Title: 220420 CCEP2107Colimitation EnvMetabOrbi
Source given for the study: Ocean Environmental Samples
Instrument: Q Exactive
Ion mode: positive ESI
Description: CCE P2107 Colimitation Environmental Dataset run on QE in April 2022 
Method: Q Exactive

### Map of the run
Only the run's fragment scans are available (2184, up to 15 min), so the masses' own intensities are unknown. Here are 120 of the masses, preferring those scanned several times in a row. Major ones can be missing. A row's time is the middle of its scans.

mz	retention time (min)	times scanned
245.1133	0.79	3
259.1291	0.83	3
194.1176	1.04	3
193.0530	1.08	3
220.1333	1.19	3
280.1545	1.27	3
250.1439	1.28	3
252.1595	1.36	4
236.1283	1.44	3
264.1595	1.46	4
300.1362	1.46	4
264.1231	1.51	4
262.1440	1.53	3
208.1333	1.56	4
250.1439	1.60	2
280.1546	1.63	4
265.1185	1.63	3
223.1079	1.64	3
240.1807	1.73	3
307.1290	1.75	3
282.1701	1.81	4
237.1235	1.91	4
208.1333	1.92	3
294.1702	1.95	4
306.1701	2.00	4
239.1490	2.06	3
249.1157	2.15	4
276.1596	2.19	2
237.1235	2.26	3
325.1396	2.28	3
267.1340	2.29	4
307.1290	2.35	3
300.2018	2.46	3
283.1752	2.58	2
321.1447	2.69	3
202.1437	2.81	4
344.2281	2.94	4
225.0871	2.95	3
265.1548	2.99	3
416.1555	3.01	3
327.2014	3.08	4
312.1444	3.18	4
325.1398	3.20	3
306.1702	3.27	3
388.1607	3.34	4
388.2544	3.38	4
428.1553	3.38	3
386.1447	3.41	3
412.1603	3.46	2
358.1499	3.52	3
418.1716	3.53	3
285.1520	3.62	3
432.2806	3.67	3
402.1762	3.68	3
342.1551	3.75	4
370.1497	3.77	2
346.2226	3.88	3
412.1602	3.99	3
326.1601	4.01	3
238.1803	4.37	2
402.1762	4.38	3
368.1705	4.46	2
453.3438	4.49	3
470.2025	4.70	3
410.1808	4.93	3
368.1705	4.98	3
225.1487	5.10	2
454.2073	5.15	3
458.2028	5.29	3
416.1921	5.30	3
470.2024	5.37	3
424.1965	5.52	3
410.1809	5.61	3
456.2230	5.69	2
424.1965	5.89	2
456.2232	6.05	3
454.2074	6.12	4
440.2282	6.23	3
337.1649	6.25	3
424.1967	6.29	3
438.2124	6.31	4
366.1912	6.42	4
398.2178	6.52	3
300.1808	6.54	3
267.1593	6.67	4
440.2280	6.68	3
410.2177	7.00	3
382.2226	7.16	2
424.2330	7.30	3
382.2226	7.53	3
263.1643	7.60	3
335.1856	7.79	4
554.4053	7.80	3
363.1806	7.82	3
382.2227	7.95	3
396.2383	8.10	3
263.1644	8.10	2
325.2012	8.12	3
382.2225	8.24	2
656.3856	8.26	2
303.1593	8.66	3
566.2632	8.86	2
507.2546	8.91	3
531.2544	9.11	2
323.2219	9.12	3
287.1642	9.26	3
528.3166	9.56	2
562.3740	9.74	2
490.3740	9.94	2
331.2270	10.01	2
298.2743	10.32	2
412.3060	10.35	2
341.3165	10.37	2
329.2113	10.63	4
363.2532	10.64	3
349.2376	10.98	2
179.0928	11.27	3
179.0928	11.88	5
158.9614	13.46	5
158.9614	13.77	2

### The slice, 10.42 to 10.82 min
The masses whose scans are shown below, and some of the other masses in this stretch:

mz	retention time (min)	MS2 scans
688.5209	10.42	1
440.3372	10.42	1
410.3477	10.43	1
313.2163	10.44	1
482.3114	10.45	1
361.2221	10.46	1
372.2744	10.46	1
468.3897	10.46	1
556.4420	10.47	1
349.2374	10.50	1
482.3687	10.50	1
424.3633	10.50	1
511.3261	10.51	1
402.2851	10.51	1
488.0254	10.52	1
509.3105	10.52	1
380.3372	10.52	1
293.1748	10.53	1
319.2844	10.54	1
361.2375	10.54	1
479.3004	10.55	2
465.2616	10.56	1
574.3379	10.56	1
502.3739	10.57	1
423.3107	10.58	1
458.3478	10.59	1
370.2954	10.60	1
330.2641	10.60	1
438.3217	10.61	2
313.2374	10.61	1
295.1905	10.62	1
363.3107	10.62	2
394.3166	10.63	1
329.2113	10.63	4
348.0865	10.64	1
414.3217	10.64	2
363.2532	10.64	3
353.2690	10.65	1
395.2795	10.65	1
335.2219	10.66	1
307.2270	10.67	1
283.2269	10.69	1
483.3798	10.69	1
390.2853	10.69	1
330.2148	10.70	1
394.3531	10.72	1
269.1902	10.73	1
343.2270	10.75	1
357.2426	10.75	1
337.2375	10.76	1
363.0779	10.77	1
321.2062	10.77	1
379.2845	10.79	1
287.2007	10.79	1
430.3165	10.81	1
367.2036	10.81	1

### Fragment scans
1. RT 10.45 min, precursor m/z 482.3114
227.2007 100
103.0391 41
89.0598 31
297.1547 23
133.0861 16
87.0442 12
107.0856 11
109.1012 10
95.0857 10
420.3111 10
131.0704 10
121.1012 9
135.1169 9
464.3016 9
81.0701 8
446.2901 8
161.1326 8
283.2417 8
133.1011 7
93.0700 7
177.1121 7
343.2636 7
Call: Ion formula probably C26H44NO7+. Confidence 0.80.
Fragment ions:
464.3016 C26H42NO6+ (H2O lost)
446.2901 C26H40NO5+ (2 H2O lost)
420.3111 C25H42NO4+ (CH2O3 lost)
343.2636 C23H35O2+
283.2417 C21H31+
227.2007 C14H27O2+
161.1326 C12H17+
135.1169 C10H15+
131.0704 C6H11O3+
109.1012 C8H13+
107.0856 C8H11+
103.0391 C4H7O3+
95.0857 C7H11+
93.0700 C7H9+
87.0442 C4H7O2+
81.0701 C6H9+

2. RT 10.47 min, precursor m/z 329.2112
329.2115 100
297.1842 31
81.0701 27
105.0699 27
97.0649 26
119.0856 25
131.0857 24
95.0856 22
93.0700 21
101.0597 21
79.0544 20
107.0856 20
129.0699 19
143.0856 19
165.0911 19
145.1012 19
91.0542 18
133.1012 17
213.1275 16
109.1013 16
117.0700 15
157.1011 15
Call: Ion formula C21H29O3+; adduct and structure open. Confidence 1.00.
Fragment ions:
329.2115 C21H29O3+ precursor
213.1275 C15H17O+
165.0911 C10H13O2+
157.1011 C12H13+
143.0856 C11H11+
131.0857 C10H11+
129.0699 C10H9+
119.0856 C9H11+
117.0700 C9H9+
109.1013 C8H13+
107.0856 C8H11+
105.0699 C8H9+
101.0597 C5H9O2+
97.0649 C6H9O+
95.0856 C7H11+
93.0700 C7H9+
91.0542 C7H7+
81.0701 C6H9+
79.0544 C6H7+

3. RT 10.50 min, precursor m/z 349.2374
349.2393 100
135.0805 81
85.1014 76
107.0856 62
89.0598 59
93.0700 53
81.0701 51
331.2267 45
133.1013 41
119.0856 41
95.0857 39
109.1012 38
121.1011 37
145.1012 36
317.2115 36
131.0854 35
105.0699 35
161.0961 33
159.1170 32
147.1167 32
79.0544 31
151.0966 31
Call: C21H33O4+; most likely C21H32O4 as [M+H]+. No structure assigned. Confidence 0.77.
Fragment ions:
349.2393 C21H33O4+ precursor
331.2267 C21H31O3+ (H2O lost)
317.2115 C20H29O3+ (CH4O lost)
161.0961 C11H13O+
159.1170 C12H15+
151.0966 C6H15O4+
147.1167 C11H15+
135.0805 C9H11O+
131.0854 C10H11+
119.0856 C9H11+
109.1012 C8H13+
107.0856 C8H11+
105.0699 C8H9+
95.0857 C7H11+
93.0700 C7H9+
85.1014 C6H13+
81.0701 C6H9+
79.0544 C6H7+

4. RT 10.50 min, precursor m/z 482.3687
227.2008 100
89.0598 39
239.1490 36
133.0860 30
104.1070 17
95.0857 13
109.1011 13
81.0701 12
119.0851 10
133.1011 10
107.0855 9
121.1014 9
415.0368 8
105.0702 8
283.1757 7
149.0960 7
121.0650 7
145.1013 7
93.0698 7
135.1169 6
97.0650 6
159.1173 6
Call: C24H52NO8+; most likely C24H48O8 as [M+NH4]+. No structure assigned. Confidence 0.97.
Possible structures for C24H48O8 [M+NH4]+ (probability):
CCCCCCCCCCCC(=O)OCCOCCOCCOCCOCCOCCO, p=0.44
something else, p=0.56
Fragment ions:
283.1757 C12H27O7+
239.1490 C10H23O6+
227.2008 C14H27O2+
159.1173 C12H15+
149.0960 C10H13O+
135.1169 C10H15+
121.0650 C8H9O+
119.0851 C9H11+
109.1011 C8H13+
107.0855 C8H11+
105.0702 C8H9+
97.0650 C6H9O+
95.0857 C7H11+
93.0698 C7H9+
89.0598 C4H9O2+
81.0701 C6H9+

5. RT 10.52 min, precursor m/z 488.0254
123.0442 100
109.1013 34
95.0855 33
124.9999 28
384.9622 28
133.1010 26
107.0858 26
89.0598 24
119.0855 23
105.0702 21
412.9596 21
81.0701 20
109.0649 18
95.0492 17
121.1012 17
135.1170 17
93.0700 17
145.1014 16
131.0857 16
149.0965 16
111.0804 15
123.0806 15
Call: Low-mass fragments fit 149.0965 C10H13O+, 135.1170 C10H15+, 131.0857 C10H11+, 123.0806 C8H11O+, 123.0442 C7H7O2+, 119.0855 C9H11+, 111.0804 C7H11O+, 109.1013 C8H13+, 109.0649 C7H9O+, 107.0858 C8H11+, 105.0702 C8H9+, 95.0855 C7H11+, 95.0492 C6H7O+, 93.0700 C7H9+, 89.0598 C4H9O2+, 81.0701 C6H9+. No confident formula. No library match.

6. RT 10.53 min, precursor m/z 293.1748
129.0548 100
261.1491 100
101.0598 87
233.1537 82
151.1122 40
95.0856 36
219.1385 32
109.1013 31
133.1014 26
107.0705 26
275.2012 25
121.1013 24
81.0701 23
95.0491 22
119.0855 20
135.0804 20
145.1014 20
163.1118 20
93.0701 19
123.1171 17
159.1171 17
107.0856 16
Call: Ion formula C17H25O4+; adduct and structure open. This scan alone may not settle the call. Confidence 0.98.
Fragment ions:
261.1491 C16H21O3+ (CH4O lost)
233.1537 C15H21O2+ (C2H4O2 lost)
219.1385 C14H19O2+ (C3H6O2 lost)
163.1118 C11H15O+
159.1171 C12H15+
151.1122 C10H15O+
135.0804 C9H11O+
129.0548 C6H9O3+
123.1171 C9H15+
119.0855 C9H11+
109.1013 C8H13+
107.0856 C8H11+
107.0705 C4H11O3+
101.0598 C5H9O2+
95.0856 C7H11+
95.0491 C6H7O+
93.0701 C7H9+
81.0701 C6H9+

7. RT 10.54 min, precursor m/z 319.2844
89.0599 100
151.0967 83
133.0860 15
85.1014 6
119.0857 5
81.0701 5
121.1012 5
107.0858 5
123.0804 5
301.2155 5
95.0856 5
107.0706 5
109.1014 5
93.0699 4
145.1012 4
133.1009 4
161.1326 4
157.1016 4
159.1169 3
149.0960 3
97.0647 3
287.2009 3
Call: Tentatively Triethylene Glycol Monododecyl Ether, CCCCCCCCCCCCOCCOCCOCCO or a related isomer (C18H38O4, [M+H]+). Confidence 0.59. Class: Organooxygen compounds.
Fragment ions:
151.0967 C6H15O4+
123.0804 C8H11O+
119.0857 C9H11+
109.1014 C8H13+
107.0858 C8H11+
107.0706 C4H11O3+
95.0856 C7H11+
85.1014 C6H13+
81.0701 C6H9+

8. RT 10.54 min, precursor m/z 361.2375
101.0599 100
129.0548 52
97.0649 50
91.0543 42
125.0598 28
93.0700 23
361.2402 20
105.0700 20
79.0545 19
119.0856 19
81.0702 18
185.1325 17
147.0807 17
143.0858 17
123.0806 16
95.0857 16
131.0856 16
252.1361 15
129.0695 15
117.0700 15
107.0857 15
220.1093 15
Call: C22H33O4+; most likely C22H32O4 as [M+H]+. No structure assigned. Confidence 0.85.
Fragment ions:
361.2402 C22H33O4+ precursor
252.1361 C14H20O4+•
220.1093 C13H16O3+•
185.1325 C14H17+
147.0807 C10H11O+
143.0858 C11H11+
131.0856 C10H11+
129.0695 C10H9+
129.0548 C6H9O3+
125.0598 C7H9O2+
123.0806 C8H11O+
119.0856 C9H11+
117.0700 C9H9+
107.0857 C8H11+
105.0700 C8H9+
101.0599 C5H9O2+
97.0649 C6H9O+
95.0857 C7H11+
93.0700 C7H9+
91.0543 C7H7+
81.0702 C6H9+
79.0545 C6H7+

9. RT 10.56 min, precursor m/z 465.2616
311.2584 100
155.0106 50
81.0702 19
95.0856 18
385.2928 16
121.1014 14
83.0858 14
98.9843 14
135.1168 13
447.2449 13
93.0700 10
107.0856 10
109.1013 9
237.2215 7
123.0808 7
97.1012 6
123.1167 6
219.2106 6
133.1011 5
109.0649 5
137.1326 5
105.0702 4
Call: Ion formula probably C22H42O8P+. Confidence 0.81.
Fragment ions:
311.2584 C19H35O3+
237.2215 C16H29O+
219.2106 C16H27+
155.0106 C3H8O5P+
137.1326 C10H17+
135.1168 C10H15+
123.1167 C9H15+
123.0808 C8H11O+
109.1013 C8H13+
109.0649 C7H9O+
107.0856 C8H11+
105.0702 C8H9+
98.9843 H4O4P+
97.1012 C7H13+
95.0856 C7H11+
93.0700 C7H9+
83.0858 C6H11+
81.0702 C6H9+

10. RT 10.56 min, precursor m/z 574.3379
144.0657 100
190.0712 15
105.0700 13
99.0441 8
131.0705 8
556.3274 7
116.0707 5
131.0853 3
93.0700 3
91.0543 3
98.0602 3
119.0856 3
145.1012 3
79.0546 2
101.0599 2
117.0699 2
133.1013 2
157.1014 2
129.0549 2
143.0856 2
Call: Ion formula C32H48NO8+; adduct and structure open. Confidence 0.91.
Fragment ions:
556.3274 C32H46NO7+ (H2O lost)
190.0712 C7H12NO5+
144.0657 C6H10NO3+
131.0705 C6H11O3+
116.0707 C5H10NO2+
105.0700 C8H9+
99.0441 C5H7O2+

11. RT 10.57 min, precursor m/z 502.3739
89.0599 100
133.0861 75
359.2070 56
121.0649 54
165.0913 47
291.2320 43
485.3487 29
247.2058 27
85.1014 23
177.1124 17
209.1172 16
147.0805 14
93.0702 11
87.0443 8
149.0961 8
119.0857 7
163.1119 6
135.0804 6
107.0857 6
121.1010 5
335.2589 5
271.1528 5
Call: C27H52NO7+; most likely C27H48O7 as [M+NH4]+. No structure assigned. Confidence 0.99. Class: Benzene and substituted derivatives.
Possible structures for C27H48O7 [M+NH4]+ (probability):
CCCCCCC(C)(C)c1ccc(OCCOCCOCCOCCOCCOCCO)cc1, p=0.21
CCCCCCCCCc1ccc(OCCOCCOCCOCCOCCOCCO)cc1, p=0.14
something else, p=0.65
Fragment ions:
485.3487 C27H49O7+ (NH3 lost)
359.2070 C18H31O7+
247.2058 C17H27O+
209.1172 C12H17O3+
165.0913 C10H13O2+
163.1119 C11H15O+
149.0961 C10H13O+
147.0805 C10H11O+
135.0804 C9H11O+
121.0649 C8H9O+
119.0857 C9H11+
107.0857 C8H11+
93.0702 C7H9+
87.0443 C4H7O2+
85.1014 C6H13+

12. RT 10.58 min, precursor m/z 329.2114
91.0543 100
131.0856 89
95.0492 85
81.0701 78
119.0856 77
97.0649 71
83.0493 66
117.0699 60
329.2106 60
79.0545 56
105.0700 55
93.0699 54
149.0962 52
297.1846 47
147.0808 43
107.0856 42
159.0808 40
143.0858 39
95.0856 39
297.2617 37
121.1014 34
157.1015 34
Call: Ion formula C21H29O3+; adduct and structure open. Confidence 1.00.
Fragment ions:
329.2106 C21H29O3+ precursor
297.1846 C20H25O2+ (CH4O lost)
159.0808 C11H11O+
157.1015 C12H13+
149.0962 C10H13O+
147.0808 C10H11O+
143.0858 C11H11+
131.0856 C10H11+
119.0856 C9H11+
117.0699 C9H9+
107.0856 C8H11+
105.0700 C8H9+
97.0649 C6H9O+
95.0856 C7H11+
95.0492 C6H7O+
93.0699 C7H9+
91.0543 C7H7+
83.0493 C5H7O+
81.0701 C6H9+
79.0545 C6H7+

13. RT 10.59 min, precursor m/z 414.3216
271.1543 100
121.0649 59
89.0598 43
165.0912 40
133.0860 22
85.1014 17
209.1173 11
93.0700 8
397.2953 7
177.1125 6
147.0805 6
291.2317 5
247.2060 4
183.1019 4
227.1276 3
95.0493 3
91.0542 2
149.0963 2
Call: C23H44NO5+; most likely C23H40O5 as [M+NH4]+. No structure assigned. Confidence 1.00.
Fragment ions:
397.2953 C23H41O5+ (NH3 lost)
271.1543 C14H23O5+
209.1173 C12H17O3+
165.0912 C10H13O2+
147.0805 C10H11O+
121.0649 C8H9O+
93.0700 C7H9+
85.1014 C6H13+

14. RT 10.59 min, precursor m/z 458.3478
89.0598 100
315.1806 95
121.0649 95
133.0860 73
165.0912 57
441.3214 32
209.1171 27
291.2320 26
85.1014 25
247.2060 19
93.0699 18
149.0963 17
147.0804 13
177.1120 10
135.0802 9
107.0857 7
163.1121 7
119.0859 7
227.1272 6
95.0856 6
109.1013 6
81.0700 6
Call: C25H48NO6+; most likely C25H44O6 as [M+NH4]+. No structure assigned. Confidence 0.99. Class: Benzene and substituted derivatives.
Possible structures for C25H44O6 [M+NH4]+ (probability):
CCCCCCC(C)(C)c1ccc(OCCOCCOCCOCCOCCO)cc1, p=0.28
CCCCCCCCCc1ccc(OCCOCCOCCOCCOCCO)cc1, p=0.14
something else, p=0.58
Fragment ions:
441.3214 C25H45O6+ (NH3 lost)
315.1806 C16H27O6+
247.2060 C17H27O+
227.1272 C12H19O4+
209.1171 C12H17O3+
165.0912 C10H13O2+
163.1121 C11H15O+
149.0963 C10H13O+
147.0804 C10H11O+
135.0802 C9H11O+
121.0649 C8H9O+
119.0859 C9H11+
109.1013 C8H13+
107.0857 C8H11+
95.0856 C7H11+
93.0699 C7H9+
85.1014 C6H13+
81.0700 C6H9+

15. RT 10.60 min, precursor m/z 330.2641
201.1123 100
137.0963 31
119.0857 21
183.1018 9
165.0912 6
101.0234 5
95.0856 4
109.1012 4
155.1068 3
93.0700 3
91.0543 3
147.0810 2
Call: Ion formula C18H36NO4+; adduct and structure open. Confidence 1.00.
Fragment ions:
201.1123 C10H17O4+
165.0912 C10H13O2+
137.0963 C9H13O+
119.0857 C9H11+
101.0234 C4H5O3+
95.0856 C7H11+

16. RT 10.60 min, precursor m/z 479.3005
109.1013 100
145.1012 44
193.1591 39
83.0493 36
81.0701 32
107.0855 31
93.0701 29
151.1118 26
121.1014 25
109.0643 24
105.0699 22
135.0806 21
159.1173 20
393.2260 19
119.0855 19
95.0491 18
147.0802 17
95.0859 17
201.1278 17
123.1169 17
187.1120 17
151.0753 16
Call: Ion formula C27H43O7+; adduct and structure open. Confidence 1.00.
Fragment ions:
201.1278 C14H17O+
193.1591 C13H21O+
187.1120 C13H15O+
159.1173 C12H15+
151.1118 C10H15O+
151.0753 C9H11O2+
147.0802 C10H11O+
135.0806 C9H11O+
123.1169 C9H15+
119.0855 C9H11+
109.1013 C8H13+
109.0643 C7H9O+
107.0855 C8H11+
105.0699 C8H9+
95.0859 C7H11+
95.0491 C6H7O+
93.0701 C7H9+
83.0493 C5H7O+
81.0701 C6H9+

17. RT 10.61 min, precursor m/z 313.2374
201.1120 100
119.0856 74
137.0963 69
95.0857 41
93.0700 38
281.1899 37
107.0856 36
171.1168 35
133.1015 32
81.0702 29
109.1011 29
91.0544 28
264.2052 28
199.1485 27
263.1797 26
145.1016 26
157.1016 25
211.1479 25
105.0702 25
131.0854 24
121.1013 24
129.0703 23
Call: C18H33O4+; most likely C18H32O4 as [M+H]+. No structure assigned. Confidence 0.83.
Fragment ions:
211.1479 C16H19+
201.1120 C10H17O4+
199.1485 C15H19+
171.1168 C13H15+
157.1016 C12H13+
137.0963 C9H13O+
131.0854 C10H11+
129.0703 C10H9+
119.0856 C9H11+
109.1011 C8H13+
107.0856 C8H11+
105.0702 C8H9+
95.0857 C7H11+
93.0700 C7H9+
91.0544 C7H7+
81.0702 C6H9+

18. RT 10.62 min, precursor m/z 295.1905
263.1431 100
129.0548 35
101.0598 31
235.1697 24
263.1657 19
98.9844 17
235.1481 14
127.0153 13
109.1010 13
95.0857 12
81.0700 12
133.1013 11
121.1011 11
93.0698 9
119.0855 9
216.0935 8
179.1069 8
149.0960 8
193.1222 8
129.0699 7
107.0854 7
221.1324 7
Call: Ion formula C17H27O4+; adduct and structure open.

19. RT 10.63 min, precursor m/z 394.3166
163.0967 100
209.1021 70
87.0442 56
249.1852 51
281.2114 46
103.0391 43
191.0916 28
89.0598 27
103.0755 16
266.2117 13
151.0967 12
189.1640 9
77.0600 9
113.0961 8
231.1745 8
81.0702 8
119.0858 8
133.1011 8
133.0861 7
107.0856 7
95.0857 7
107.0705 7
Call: C20H44NO6+; most likely C20H40O6 as [M+NH4]+. No structure assigned. This scan alone may not settle the call. Confidence 0.90.
Possible structures for C20H40O6 [M+NH4]+ (probability):
2-[2-[2-(2-hydroxyethoxy)ethoxy]ethoxy]ethyl dodecanoate, CCCCCCCCCCCC(=O)OCCOCCOCCOCCO, p=0.28
something else, p=0.72
Fragment ions:
281.2114 C17H29O3+
209.1021 C8H17O6+
191.0916 C8H15O5+
189.1640 C14H21+
163.0967 C7H15O4+
151.0967 C6H15O4+
119.0858 C9H11+
113.0961 C7H13O+
107.0856 C8H11+
107.0705 C4H11O3+
103.0755 C5H11O2+
103.0391 C4H7O3+
95.0857 C7H11+
89.0598 C4H9O2+
87.0442 C4H7O2+
81.0702 C6H9+
77.0600 C3H9O2+

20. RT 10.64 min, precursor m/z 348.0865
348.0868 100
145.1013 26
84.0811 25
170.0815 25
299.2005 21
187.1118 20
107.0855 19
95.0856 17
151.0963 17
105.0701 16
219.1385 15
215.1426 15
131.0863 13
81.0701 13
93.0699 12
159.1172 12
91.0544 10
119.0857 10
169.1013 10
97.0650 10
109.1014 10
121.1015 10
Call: Low-mass fragments fit 170.0815 C8H12NO3+, 151.0963 C6H15O4+, 119.0857 C9H11+, 109.1014 C8H13+, 107.0855 C8H11+, 105.0701 C8H9+, 97.0650 C6H9O+, 95.0856 C7H11+, 93.0699 C7H9+, 91.0544 C7H7+, 84.0811 C5H10N+, 81.0701 C6H9+. No confident formula. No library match.

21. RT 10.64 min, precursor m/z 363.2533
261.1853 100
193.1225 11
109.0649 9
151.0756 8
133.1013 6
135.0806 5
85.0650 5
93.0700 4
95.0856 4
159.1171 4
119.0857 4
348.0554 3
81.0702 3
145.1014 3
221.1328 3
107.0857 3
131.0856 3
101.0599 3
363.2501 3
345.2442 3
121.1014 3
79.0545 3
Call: Ion formula C22H35O4+; adduct and structure open. Confidence 1.00.
Fragment ions:
363.2501 C22H35O4+ precursor
261.1853 C17H25O2+
193.1225 C12H17O2+
151.0756 C9H11O2+
135.0806 C9H11O+
109.0649 C7H9O+
93.0700 C7H9+
85.0650 C5H9O+

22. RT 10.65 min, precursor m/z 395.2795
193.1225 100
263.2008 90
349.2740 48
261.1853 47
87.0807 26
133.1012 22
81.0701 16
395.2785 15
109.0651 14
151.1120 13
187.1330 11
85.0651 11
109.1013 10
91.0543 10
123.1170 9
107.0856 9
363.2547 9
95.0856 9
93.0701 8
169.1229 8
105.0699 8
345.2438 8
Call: Ion formula C23H39O5+; adduct and structure open. Confidence 0.99.
Fragment ions:
395.2785 C23H39O5+ precursor
349.2740 C22H37O3+ (CH2O2 lost)
263.2008 C17H27O2+
261.1853 C17H25O2+
193.1225 C12H17O2+
187.1330 C10H19O3+
169.1229 C10H17O2+
151.1120 C10H15O+
123.1170 C9H15+
109.1013 C8H13+
109.0651 C7H9O+
107.0856 C8H11+
105.0699 C8H9+
95.0856 C7H11+
93.0701 C7H9+
91.0543 C7H7+
87.0807 C5H11O+
85.0651 C5H9O+
81.0701 C6H9+

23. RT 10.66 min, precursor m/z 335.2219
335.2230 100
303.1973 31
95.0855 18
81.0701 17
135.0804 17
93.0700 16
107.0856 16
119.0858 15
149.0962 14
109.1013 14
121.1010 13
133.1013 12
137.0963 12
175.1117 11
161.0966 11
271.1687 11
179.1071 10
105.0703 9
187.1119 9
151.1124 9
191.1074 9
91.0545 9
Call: Ion formula C20H31O4+; adduct and structure open. Confidence 1.00.
Fragment ions:
335.2230 C20H31O4+ precursor
271.1687 C18H23O2+
191.1074 C12H15O2+
187.1119 C13H15O+
179.1071 C11H15O2+
175.1117 C12H15O+
161.0966 C11H13O+
151.1124 C10H15O+
149.0962 C10H13O+
137.0963 C9H13O+
135.0804 C9H11O+
119.0858 C9H11+
109.1013 C8H13+
107.0856 C8H11+
105.0703 C8H9+
95.0855 C7H11+
93.0700 C7H9+
91.0545 C7H7+
81.0701 C6H9+

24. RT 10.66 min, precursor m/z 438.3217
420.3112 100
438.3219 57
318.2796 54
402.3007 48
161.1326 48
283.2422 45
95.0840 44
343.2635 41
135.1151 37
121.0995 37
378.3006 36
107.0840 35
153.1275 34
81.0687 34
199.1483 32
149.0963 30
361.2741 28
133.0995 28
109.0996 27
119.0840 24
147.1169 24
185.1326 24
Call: Ion formula C25H44NO5+; adduct and structure open. Confidence 0.99.
Fragment ions:
438.3219 C25H44NO5+ precursor
420.3112 C25H42NO4+ (H2O lost)
402.3007 C25H40NO3+ (2 H2O lost)
378.3006 C23H40NO3+ (C2H4O2 lost)
361.2741 C23H37O3+ (C2H7NO2 lost)
343.2635 C23H35O2+
318.2796 C21H36NO+
199.1483 C15H19+
185.1326 C14H17+
161.1326 C12H17+
153.1275 C10H17O+
149.0963 C10H13O+
147.1169 C11H15+

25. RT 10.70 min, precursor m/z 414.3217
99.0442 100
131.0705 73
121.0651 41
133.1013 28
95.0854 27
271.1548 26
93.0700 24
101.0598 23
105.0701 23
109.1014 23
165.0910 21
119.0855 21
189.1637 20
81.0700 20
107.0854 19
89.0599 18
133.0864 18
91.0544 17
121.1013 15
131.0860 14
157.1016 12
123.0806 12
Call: Ion formula probably C23H44NO5+. Confidence 0.89.
Fragment ions:
271.1548 C14H23O5+
189.1637 C14H21+
165.0910 C10H13O2+
157.1016 C12H13+
131.0860 C10H11+
131.0705 C6H11O3+
123.0806 C8H11O+
121.0651 C8H9O+
119.0855 C9H11+
109.1014 C8H13+
107.0854 C8H11+
105.0701 C8H9+
101.0598 C5H9O2+
99.0442 C5H7O2+
95.0854 C7H11+
93.0700 C7H9+
91.0544 C7H7+
81.0700 C6H9+

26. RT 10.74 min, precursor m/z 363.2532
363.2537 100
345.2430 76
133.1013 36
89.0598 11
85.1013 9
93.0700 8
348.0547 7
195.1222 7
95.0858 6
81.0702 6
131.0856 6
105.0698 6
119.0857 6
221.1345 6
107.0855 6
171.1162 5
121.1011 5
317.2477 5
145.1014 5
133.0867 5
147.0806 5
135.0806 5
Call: Ion formula C22H35O4+; adduct and structure open. Confidence 1.00.
Fragment ions:
363.2537 C22H35O4+ precursor
345.2430 C22H33O3+ (H2O lost)
317.2477 C21H33O2+ (CH2O2 lost)
171.1162 C13H15+
147.0806 C10H11O+
135.0806 C9H11O+
131.0856 C10H11+
119.0857 C9H11+
107.0855 C8H11+
105.0698 C8H9+
95.0858 C7H11+
93.0700 C7H9+
85.1013 C6H13+
81.0702 C6H9+

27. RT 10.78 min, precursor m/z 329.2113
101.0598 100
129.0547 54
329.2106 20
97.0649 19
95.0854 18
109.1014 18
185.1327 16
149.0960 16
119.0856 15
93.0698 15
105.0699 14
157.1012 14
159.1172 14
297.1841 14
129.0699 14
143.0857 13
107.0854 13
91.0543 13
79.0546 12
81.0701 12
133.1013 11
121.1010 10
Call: Ion formula C21H29O3+; adduct and structure open. Confidence 1.00.
Fragment ions:
329.2106 C21H29O3+ precursor
185.1327 C14H17+
159.1172 C12H15+
157.1012 C12H13+
149.0960 C10H13O+
143.0857 C11H11+
129.0699 C10H9+
129.0547 C6H9O3+
119.0856 C9H11+
109.1014 C8H13+
107.0854 C8H11+
105.0699 C8H9+
101.0598 C5H9O2+
97.0649 C6H9O+
95.0854 C7H11+
93.0698 C7H9+
91.0543 C7H7+
81.0701 C6H9+
79.0546 C6H7+

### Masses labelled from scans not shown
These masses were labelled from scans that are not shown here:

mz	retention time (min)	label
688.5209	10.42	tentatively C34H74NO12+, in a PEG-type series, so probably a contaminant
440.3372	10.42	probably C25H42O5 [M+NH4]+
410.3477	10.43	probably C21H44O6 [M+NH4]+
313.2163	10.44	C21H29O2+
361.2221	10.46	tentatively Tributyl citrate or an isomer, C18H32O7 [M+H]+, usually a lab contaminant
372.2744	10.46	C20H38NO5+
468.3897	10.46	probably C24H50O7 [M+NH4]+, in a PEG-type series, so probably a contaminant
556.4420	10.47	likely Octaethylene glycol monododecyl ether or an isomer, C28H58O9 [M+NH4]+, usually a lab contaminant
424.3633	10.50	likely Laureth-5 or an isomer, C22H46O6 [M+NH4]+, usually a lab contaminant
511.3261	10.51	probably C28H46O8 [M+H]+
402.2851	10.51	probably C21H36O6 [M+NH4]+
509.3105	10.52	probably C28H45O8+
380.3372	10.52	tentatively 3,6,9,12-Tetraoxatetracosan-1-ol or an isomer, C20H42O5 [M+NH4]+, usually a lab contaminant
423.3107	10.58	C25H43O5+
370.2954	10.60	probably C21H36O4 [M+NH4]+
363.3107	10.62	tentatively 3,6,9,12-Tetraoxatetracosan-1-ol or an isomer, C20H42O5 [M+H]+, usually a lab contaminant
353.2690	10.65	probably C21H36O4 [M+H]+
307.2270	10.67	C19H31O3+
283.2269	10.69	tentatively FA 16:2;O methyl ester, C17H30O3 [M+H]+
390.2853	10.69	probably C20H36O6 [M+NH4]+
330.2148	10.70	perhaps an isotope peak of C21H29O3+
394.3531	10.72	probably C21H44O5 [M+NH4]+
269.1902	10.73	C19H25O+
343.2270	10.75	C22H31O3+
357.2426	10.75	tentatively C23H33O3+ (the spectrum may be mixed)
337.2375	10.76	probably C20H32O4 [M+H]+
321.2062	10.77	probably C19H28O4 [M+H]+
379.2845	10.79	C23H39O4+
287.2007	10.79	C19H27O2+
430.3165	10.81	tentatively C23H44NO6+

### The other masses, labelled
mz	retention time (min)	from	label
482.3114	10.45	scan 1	tentatively C26H44NO7+
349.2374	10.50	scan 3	probably C21H32O4 [M+H]+
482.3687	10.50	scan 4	probably C24H48O8 [M+NH4]+
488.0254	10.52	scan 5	no label
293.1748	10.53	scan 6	probably C17H25O4+
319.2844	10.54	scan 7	tentatively Triethylene Glycol Monododecyl Ether or an isomer, C18H38O4 [M+H]+, usually a lab contaminant
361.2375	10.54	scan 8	probably C22H32O4 [M+H]+
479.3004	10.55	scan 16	C27H43O7+
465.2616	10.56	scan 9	tentatively C22H42O8P+
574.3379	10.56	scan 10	C32H48NO8+
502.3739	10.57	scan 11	probably C27H48O7 [M+NH4]+
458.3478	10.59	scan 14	probably C25H44O6 [M+NH4]+
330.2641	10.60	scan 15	C18H36NO4+
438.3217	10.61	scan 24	C25H44NO5+
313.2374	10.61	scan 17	probably C18H32O4 [M+H]+
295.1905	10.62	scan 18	probably C17H27O4+
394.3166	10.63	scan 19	probably C20H40O6 [M+NH4]+
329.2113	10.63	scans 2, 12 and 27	C21H29O3+
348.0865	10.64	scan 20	no label
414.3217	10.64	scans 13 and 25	probably C23H40O5 [M+NH4]+
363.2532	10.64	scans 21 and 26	C22H35O4+
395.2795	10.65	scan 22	C23H39O5+
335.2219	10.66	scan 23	C20H31O4+
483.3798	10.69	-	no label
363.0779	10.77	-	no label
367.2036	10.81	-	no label